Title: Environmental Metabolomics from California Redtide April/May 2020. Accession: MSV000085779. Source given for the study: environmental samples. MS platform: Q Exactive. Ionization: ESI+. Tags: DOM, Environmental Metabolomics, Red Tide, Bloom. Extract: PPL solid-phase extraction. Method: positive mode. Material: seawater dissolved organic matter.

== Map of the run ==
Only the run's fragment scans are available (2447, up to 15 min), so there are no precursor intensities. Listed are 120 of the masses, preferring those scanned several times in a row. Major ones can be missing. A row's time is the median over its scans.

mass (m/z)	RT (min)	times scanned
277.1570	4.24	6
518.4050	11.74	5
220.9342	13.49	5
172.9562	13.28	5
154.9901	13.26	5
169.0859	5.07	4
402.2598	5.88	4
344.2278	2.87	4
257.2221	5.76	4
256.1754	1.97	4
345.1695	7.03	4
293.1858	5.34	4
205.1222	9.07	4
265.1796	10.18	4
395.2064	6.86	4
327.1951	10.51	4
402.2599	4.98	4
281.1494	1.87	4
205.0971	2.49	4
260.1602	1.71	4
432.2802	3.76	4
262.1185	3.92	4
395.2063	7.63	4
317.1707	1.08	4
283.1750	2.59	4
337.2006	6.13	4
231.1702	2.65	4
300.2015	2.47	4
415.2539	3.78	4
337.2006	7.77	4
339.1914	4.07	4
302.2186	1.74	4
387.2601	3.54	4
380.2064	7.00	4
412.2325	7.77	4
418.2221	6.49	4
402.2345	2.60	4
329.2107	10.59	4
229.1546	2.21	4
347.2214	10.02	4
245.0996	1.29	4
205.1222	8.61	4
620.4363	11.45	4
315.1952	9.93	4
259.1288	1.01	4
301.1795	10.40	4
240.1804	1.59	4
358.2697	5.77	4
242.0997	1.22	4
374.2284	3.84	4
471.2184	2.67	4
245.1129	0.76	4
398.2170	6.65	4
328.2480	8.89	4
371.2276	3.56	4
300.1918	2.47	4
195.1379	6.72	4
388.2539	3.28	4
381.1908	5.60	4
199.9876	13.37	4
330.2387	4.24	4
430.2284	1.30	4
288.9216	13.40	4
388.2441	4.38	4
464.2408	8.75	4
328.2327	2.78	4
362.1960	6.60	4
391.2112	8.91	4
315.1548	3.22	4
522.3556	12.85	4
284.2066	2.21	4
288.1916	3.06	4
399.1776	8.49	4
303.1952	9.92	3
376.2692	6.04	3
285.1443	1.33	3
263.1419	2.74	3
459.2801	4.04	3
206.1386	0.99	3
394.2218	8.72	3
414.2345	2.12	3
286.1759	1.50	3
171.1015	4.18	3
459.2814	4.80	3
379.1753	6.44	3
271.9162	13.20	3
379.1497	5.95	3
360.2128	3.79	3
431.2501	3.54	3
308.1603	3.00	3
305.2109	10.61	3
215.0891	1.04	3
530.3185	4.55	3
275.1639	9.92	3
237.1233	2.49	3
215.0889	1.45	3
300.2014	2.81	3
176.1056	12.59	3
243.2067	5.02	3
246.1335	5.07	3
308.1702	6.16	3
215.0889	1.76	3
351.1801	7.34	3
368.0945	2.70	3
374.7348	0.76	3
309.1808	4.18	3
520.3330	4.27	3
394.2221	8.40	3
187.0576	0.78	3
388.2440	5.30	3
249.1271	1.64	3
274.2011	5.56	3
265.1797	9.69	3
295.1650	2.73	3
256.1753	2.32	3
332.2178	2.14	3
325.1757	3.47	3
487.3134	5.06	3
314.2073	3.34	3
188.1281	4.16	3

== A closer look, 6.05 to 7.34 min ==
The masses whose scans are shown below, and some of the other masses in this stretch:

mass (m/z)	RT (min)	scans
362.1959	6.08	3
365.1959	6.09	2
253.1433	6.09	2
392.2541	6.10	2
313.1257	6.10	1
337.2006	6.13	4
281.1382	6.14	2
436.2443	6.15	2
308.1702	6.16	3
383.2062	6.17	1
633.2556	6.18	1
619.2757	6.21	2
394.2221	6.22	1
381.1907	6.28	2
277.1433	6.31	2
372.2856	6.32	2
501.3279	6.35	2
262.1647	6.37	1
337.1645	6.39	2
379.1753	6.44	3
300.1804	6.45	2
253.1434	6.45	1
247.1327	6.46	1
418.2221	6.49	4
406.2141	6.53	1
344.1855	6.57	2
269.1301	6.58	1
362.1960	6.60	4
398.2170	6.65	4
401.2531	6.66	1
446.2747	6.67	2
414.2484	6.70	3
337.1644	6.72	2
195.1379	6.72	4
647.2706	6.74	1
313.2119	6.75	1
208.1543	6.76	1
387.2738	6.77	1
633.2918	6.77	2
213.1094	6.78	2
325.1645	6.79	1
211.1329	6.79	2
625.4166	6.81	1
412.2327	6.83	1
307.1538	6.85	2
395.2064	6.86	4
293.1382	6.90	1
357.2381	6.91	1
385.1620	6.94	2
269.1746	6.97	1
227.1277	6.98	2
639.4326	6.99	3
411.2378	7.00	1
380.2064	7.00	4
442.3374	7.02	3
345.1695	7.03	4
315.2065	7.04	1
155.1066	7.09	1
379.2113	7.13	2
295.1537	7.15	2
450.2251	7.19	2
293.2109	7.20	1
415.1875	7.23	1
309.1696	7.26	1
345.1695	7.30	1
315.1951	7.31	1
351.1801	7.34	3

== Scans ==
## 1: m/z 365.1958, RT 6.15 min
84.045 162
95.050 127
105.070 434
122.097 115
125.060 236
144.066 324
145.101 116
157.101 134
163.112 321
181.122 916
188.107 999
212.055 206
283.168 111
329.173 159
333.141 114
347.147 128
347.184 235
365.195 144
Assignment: Small ions: 163.112 C11H15O+, 157.101 C12H13+, 144.066 C6H10NO3+, 125.060 C7H9O2+, 122.097 C8H12N+, 105.070 C8H9+, 95.050 C6H7O+, 84.045 C4H6NO+. No confident formula. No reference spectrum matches.

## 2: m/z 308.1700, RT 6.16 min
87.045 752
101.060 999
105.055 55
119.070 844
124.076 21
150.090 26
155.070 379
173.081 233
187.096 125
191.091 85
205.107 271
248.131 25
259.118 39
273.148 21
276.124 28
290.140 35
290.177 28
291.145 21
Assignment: Tentatively COC(=O)CC(C)OC(=O)CC(C)OC(=O)CC(C)O (C13H22O7, [M+NH4]+). (p = 0.51). Class: Carboxylic acids and derivatives.
Fragment ions:
  205.107 = C9H17O5+
  191.091 = C8H15O5+
  187.096 = C9H15O4+
  173.081 = C8H13O4+
  155.070 = C8H11O3+
  119.070 = C5H11O3+
  105.055 = C4H9O3+
  101.060 = C5H9O2+
  87.045 = C4H7O2+
Chance of each structure for C13H22O7 [M+NH4]+:
  51% COC(=O)CC(C)OC(=O)CC(C)OC(=O)CC(C)O
  49% not listed

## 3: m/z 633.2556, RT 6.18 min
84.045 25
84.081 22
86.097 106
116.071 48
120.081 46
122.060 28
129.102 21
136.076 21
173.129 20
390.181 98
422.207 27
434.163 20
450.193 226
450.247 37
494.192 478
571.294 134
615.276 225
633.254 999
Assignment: Ion formula probably C33H37N4O9+. This scan alone may not settle the call. (p = 0.77).
Fragment ions:
  633.254 = C33H37N4O9+ (precursor)
  494.192 = C26H28N3O7+
  450.193 = C29H26N2O3+•
  422.207 = C24H28N3O4+
  390.181 = C23H24N3O3+
  173.129 = C8H17N2O2+
  136.076 = C8H10NO+
  129.102 = C6H13N2O+
  122.060 = C7H8NO+
  120.081 = C8H10N+
  116.071 = C5H10NO2+
  86.097 = C5H12N+
  84.081 = C5H10N+
  84.045 = C4H6NO+

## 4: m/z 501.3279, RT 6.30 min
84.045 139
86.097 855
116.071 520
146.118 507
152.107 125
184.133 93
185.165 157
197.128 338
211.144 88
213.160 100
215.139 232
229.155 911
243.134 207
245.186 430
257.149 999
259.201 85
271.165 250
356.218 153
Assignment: Ion C24H45N4O7+, likely [M+H]+ of C24H44N4O7; structure open. (p = 0.82).
Fragment ions:
  356.218 = C17H30N3O5+
  271.165 = C13H23N2O4+
  259.201 = C13H27N2O3+
  257.149 = C12H21N2O4+
  245.186 = C12H25N2O3+
  243.134 = C11H19N2O4+
  229.155 = C11H21N2O3+
  215.139 = C10H19N2O3+
  213.160 = C11H21N2O2+
  211.144 = C11H19N2O2+
  197.128 = C10H17N2O2+
  185.165 = C10H21N2O+
  184.133 = C10H18NO2+
  152.107 = C9H14NO+
  146.118 = C7H16NO2+
  116.071 = C5H10NO2+
  86.097 = C5H12N+
  84.045 = C4H6NO+

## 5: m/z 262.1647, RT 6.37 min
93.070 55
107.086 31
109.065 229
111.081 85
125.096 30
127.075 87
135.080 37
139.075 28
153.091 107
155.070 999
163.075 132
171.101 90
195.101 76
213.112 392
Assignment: Ion C12H24NO5+, likely [M+NH4]+ of C12H20O5; structure open. Much of the strong signal is not assigned to this ion.

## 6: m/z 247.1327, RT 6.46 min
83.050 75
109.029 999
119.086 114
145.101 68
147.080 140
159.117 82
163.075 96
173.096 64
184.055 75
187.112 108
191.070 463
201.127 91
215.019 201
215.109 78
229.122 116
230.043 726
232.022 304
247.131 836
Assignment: Mass differences fit H2O to 229.122, C4H8 to 191.070, C2H4O2 to 187.112. Small ions: 159.117 C12H15+, 119.086 C9H11+, 109.029 C6H5O2+. No confident formula. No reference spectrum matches.

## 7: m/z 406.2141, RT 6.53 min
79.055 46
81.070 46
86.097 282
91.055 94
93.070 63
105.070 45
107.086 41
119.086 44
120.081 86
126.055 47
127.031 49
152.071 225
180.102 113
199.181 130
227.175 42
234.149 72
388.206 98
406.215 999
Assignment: Small ions: 152.071 C8H10NO2+, 126.055 C6H8NO2+, 120.081 C8H10N+, 119.086 C9H11+, 107.086 C8H11+, 105.070 C8H9+, 93.070 C7H9+, 91.055 C7H7+, 86.097 C5H12N+. No confident formula. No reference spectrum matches.

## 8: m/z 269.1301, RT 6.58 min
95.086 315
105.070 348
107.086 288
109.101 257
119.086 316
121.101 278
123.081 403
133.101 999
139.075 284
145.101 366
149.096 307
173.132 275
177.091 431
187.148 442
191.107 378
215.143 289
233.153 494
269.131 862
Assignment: Mass differences fit HCl to 233.153. Small ions: 173.132 C13H17+, 149.096 C10H13O+, 123.081 C8H11O+, 119.086 C9H11+, 109.101 C8H13+, 107.086 C8H11+, 105.070 C8H9+, 95.086 C7H11+. Formula candidates: C15H22ClO2+, score 0.24. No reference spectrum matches.

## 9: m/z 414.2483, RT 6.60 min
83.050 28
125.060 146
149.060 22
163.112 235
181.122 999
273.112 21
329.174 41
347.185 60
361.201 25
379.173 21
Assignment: Ion C21H36NO7+, likely [M+NH4]+ of C21H32O7; structure open. (p = 0.75).
Fragment ions:
  347.185 = C20H27O5+
  181.122 = C11H17O2+
  163.112 = C11H15O+
  125.060 = C7H9O2+

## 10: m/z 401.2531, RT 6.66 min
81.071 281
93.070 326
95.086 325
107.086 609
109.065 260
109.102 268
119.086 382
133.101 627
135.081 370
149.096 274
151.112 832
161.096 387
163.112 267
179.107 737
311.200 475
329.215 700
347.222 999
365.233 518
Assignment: Mass differences fit 2 H2O to 365.233, 3 H2O to 347.222. Small ions: 163.112 C11H15O+, 151.112 C10H15O+, 149.096 C10H13O+, 119.086 C9H11+, 109.102 C8H13+, 109.065 C7H9O+, 107.086 C8H11+, 95.086 C7H11+, 93.070 C7H9+. No confident formula. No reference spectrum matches.

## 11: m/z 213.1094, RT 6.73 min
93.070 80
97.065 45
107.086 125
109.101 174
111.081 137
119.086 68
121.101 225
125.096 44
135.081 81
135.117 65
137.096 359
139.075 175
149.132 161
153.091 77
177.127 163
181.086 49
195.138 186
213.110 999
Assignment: Ion formula probably C9H18NaO4+. (p = 0.75).
Fragment ions:
  213.110 = C9H18NaO4+ (precursor)
  153.091 = C9H13O2+
  139.075 = C8H11O2+
  137.096 = C9H13O+
  125.096 = C8H13O+
  119.086 = C9H11+
  111.081 = C7H11O+
  109.101 = C8H13+
  107.086 = C8H11+
  97.065 = C6H9O+
  93.070 = C7H9+

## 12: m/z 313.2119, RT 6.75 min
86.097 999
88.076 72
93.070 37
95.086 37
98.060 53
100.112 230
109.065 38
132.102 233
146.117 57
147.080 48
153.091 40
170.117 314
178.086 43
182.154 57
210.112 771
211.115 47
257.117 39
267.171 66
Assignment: Ion formula probably C16H29N2O4+. (p = 0.65).
Fragment ions:
  267.171 = C14H23N2O3+ (C2H6O lost)
  210.112 = C11H16NO3+
  182.154 = C11H20NO+
  170.117 = C9H16NO2+
  147.080 = C10H11O+
  146.117 = C7H16NO2+
  132.102 = C6H14NO2+
  100.112 = C6H14N+
  98.060 = C5H8NO+
  88.076 = C4H10NO+
  86.097 = C5H12N+

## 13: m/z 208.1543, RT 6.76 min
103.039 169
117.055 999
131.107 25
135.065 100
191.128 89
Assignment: Ion C9H22NO4+, likely [M+NH4]+ of C9H18O4; structure open. Much of the strong signal is not assigned to this ion.

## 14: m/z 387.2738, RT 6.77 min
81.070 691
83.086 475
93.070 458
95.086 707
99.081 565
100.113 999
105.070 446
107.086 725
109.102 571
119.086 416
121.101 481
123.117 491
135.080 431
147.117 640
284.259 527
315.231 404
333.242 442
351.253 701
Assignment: Mass differences fit 2 H2O to 351.253, 3 H2O to 333.242. Small ions: 147.117 C11H15+, 123.117 C9H15+, 119.086 C9H11+, 109.102 C8H13+, 107.086 C8H11+, 105.070 C8H9+, 100.113 C6H14N+, 99.081 C6H11O+, 95.086 C7H11+, 93.070 C7H9+. No confident formula. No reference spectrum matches.

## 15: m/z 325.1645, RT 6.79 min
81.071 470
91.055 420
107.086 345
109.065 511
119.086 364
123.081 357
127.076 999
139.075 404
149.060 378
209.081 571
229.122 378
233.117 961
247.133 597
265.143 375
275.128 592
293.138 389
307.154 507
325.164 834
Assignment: Mass differences fit H2O to 307.154, CH4O to 293.138, C2H4O2 to 265.143. Small ions: 139.075 C8H11O2+, 127.076 C7H11O2+, 123.081 C8H11O+, 119.086 C9H11+, 109.065 C7H9O+, 107.086 C8H11+, 91.055 C7H7+. No confident formula. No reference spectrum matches.

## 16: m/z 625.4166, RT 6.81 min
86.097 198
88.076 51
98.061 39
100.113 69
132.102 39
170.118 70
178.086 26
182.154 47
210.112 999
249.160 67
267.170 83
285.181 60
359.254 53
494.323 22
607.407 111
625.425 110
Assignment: Ion C32H57N4O8+, likely [M+H]+ of C32H56N4O8; structure open. (p = 0.81).
Fragment ions:
  625.425 = C32H57N4O8+ (precursor)
  607.407 = C32H55N4O7+ (H2O lost)
  359.254 = C18H35N2O5+
  285.181 = C14H25N2O4+
  267.170 = C14H23N2O3+
  249.160 = C14H21N2O2+
  210.112 = C11H16NO3+
  182.154 = C11H20NO+
  170.118 = C9H16NO2+
  100.113 = C6H14N+
  88.076 = C4H10NO+
  86.097 = C5H12N+

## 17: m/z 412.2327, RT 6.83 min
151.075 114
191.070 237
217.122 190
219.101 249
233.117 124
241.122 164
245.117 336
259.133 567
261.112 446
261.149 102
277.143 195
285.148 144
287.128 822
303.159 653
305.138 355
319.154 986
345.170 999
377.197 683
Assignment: Ion C21H34NO7+, likely [M+NH4]+ of C21H30O7; structure open. (p = 0.82).
Fragment ions:
  377.197 = C21H29O6+ (H2O + NH3 lost)
  345.170 = C20H25O5+
  319.154 = C18H23O5+
  303.159 = C18H23O4+
  285.148 = C18H21O3+
  277.143 = C16H21O4+
  261.149 = C16H21O3+
  233.117 = C14H17O3+
  219.101 = C13H15O3+
  217.122 = C14H17O2+
  191.070 = C11H11O3+
  151.075 = C9H11O2+

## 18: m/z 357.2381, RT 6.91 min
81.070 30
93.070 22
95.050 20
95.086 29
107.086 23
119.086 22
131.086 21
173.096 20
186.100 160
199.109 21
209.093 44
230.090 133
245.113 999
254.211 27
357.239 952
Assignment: Ion formula probably C18H33N2O5+. Another ion of the same compound would help confirm this. (p = 0.60).
Fragment ions:
  357.239 = C18H33N2O5+ (precursor)
  245.113 = C10H17N2O5+
  230.090 = C9H14N2O5+•

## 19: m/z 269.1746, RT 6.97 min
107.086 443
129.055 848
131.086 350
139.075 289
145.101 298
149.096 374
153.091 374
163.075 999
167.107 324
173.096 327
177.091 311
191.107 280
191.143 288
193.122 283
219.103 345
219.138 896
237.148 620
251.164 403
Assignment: Ion formula C15H25O4+; adduct and structure open. (p = 0.99).
Fragment ions:
  251.164 = C15H23O3+ (H2O lost)
  237.148 = C14H21O3+ (CH4O lost)
  219.138 = C14H19O2+
  193.122 = C12H17O2+ (C3H8O2 lost)
  191.143 = C13H19O+ (C2H6O3 lost)
  191.107 = C12H15O2+
  173.096 = C12H13O+
  167.107 = C10H15O2+
  153.091 = C9H13O2+
  149.096 = C10H13O+
  139.075 = C8H11O2+
  129.055 = C6H9O3+
  107.086 = C8H11+

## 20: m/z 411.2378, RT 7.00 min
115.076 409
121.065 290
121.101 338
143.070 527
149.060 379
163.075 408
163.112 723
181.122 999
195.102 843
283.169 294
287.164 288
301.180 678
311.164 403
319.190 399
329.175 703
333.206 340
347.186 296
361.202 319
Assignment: Ion C22H35O7+, likely [M+H]+ of C22H34O7; structure open. (p = 0.89).
Fragment ions:
  361.202 = C21H29O5+
  347.186 = C20H27O5+
  333.206 = C20H29O4+ (C2H6O3 lost)
  329.175 = C20H25O4+
  319.190 = C19H27O4+ (C3H8O3 lost)
  311.164 = C20H23O3+
  301.180 = C19H25O3+
  283.169 = C19H23O2+
  195.102 = C11H15O3+
  181.122 = C11H17O2+
  163.112 = C11H15O+
  163.075 = C10H11O2+
  149.060 = C9H9O2+
  143.070 = C7H11O3+
  121.065 = C8H9O+
  115.076 = C6H11O2+

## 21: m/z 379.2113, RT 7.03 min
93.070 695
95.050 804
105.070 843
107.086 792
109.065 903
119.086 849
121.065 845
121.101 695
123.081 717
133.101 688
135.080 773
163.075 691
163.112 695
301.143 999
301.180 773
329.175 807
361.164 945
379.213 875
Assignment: Ion C21H31O6+, likely [M+H]+ of C21H30O6; structure open. (p = 0.85).
Fragment ions:
  379.213 = C21H31O6+ (precursor)
  329.175 = C20H25O4+
  301.180 = C19H25O3+ (C2H6O3 lost)
  301.143 = C18H21O4+
  163.112 = C11H15O+
  163.075 = C10H11O2+
  123.081 = C8H11O+
  121.065 = C8H9O+
  119.086 = C9H11+
  109.065 = C7H9O+
  107.086 = C8H11+
  105.070 = C8H9+
  95.050 = C6H7O+
  93.070 = C7H9+

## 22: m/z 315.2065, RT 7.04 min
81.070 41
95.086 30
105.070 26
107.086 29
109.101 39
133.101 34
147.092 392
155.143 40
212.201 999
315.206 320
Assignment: Ion formula probably C19H27N2O2+.

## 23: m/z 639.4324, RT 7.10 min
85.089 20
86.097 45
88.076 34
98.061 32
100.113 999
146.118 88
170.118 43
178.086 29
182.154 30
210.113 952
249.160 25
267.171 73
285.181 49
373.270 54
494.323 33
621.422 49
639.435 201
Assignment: Ion C33H59N4O8+, likely [M+H]+ of C33H58N4O8; structure open. (p = 0.84). Class: Peptidomimetics.
Fragment ions:
  639.435 = C33H59N4O8+ (precursor)
  621.422 = C33H57N4O7+ (H2O lost)
  373.270 = C19H37N2O5+
  285.181 = C14H25N2O4+
  267.171 = C14H23N2O3+
  210.113 = C11H16NO3+
  170.118 = C9H16NO2+
  146.118 = C7H16NO2+
  100.113 = C6H14N+
  86.097 = C5H12N+
Chance of each structure for C33H58N4O8 [M+H]+:
  9% Sporidesmolide-I, CC(C)CC1N=C(O)C(C(C)C)N=C(O)C(C(C)C)OC(=O)C(CC(C)C)N(C)C(=O)C(C(C)C)N=C(O)C(C(C)C)OC1=O
  7% CC(C)CC1NC(=O)C(C(C)C)NC(=O)CC(C)COC(=O)C(CC(C)C)N(C)C(=O)C(C(C)C)NC(=O)C(C(C)C)OC1=O
  84% not listed

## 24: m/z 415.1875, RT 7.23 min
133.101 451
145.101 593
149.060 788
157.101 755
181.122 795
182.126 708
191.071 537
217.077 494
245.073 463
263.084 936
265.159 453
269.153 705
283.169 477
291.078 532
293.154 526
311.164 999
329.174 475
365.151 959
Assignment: Reads as calcium adduct ion (CaC18H33NO7+). (p = 0.55)

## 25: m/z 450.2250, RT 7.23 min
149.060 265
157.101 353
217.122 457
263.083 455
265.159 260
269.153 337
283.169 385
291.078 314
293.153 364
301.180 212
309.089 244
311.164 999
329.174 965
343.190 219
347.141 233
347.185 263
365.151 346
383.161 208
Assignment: Reads as calcium adduct ion (CaC18H38N2O8+). (p = 0.58)

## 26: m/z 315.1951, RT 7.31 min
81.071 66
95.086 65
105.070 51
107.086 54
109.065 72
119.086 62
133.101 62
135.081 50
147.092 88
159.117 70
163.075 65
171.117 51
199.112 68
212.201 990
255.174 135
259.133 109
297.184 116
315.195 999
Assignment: Ion formula C20H27O3+; adduct and structure open.

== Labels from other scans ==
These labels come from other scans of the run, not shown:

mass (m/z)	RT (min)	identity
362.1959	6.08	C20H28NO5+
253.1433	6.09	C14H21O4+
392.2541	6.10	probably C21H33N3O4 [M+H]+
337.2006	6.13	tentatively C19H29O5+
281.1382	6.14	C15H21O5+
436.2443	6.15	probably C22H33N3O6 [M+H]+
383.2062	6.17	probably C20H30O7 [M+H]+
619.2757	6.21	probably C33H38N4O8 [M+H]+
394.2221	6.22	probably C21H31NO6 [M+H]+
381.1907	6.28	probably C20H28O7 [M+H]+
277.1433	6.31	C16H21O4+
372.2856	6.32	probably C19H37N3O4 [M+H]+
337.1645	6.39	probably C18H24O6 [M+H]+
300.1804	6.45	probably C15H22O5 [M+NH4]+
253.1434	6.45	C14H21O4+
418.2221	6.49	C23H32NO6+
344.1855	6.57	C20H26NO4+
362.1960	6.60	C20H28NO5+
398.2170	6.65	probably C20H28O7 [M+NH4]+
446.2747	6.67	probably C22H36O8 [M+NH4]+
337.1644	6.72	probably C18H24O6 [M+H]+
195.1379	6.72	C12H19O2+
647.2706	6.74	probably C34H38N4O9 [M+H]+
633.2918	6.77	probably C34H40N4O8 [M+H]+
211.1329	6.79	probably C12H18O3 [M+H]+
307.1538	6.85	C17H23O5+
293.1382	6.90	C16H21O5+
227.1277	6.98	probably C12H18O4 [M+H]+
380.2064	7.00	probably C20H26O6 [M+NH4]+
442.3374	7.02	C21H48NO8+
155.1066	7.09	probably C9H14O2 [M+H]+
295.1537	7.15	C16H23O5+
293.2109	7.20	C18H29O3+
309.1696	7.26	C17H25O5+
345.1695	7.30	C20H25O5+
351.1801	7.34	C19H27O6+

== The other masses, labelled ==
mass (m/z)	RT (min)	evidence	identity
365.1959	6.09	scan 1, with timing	probably [M+H-H2O]+ of the molecule that gives 383.2062 (C20H30O7)
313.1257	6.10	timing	probably [M+Na]+ of the molecule that gives 308.1702 (tentatively COC(=O)CC(C)OC(=O)CC(C)OC(=O)CC(C)O)
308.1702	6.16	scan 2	tentatively COC(=O)CC(C)OC(=O)CC(C)OC(=O)CC(C)O, C13H22O7 [M+NH4]+
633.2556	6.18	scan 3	tentatively C33H37N4O9+
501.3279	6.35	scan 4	probably C24H44N4O7 [M+H]+
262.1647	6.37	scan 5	probably C12H20O5 [M+NH4]+ (the spectrum may be mixed)
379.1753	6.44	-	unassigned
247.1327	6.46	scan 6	unassigned
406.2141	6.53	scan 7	unassigned
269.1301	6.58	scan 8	unassigned
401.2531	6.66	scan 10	unassigned
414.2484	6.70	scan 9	probably C21H32O7 [M+NH4]+
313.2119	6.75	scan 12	tentatively C16H29N2O4+
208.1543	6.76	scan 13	probably C9H18O4 [M+NH4]+ (the spectrum may be mixed)
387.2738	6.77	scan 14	unassigned
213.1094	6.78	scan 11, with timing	probably [M+Na]+ of the molecule that gives 208.1543 (C9H18O4)
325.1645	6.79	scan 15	unassigned
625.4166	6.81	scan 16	probably C32H56N4O8 [M+H]+
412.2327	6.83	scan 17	probably C21H30O7 [M+NH4]+
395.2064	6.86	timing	probably [M+H]+ of the molecule that gives 412.2327 (C21H30O7)
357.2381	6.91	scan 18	tentatively C18H33N2O5+
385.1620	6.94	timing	probably [M+Na]+ of the molecule that gives 380.2064 (C20H26O6)
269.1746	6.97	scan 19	C15H25O4+
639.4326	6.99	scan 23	probably C33H58N4O8 [M+H]+
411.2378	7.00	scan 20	probably C22H34O7 [M+H]+
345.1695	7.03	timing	probably [M+H-H2O]+ of the molecule that gives 380.2064 (C20H26O6)
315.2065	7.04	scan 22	tentatively C19H27N2O2+
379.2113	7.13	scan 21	probably C21H30O6 [M+H]+
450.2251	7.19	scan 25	probably a calcium adduct ion
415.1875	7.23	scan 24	probably a calcium adduct ion
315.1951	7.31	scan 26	probably C20H27O3+

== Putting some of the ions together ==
- At 6.16 min, 2 masses probably come from one molecule, tentatively COC(=O)CC(C)OC(=O)CC(C)OC(=O)CC(C)O (C13H22O7): 308.1702 [M+NH4]+ and 313.1257 [M+Na]+.
- At 6.17 min, 2 masses probably come from one molecule, C20H30O7: 383.2062 [M+H]+ and 365.1959 [M+H-H2O]+.
- At 6.76 min, 2 masses probably come from one molecule, C9H18O4: 208.1543 [M+NH4]+ and 213.1094 [M+Na]+.
- At 6.83 min, 2 masses probably come from one molecule, C21H30O7: 412.2327 [M+NH4]+ and 395.2064 [M+H]+.
- At 7.00 min, 3 masses probably come from one molecule, C20H26O6: 380.2064 [M+NH4]+, 385.1620 [M+Na]+ and 345.1695 [M+H-H2O]+.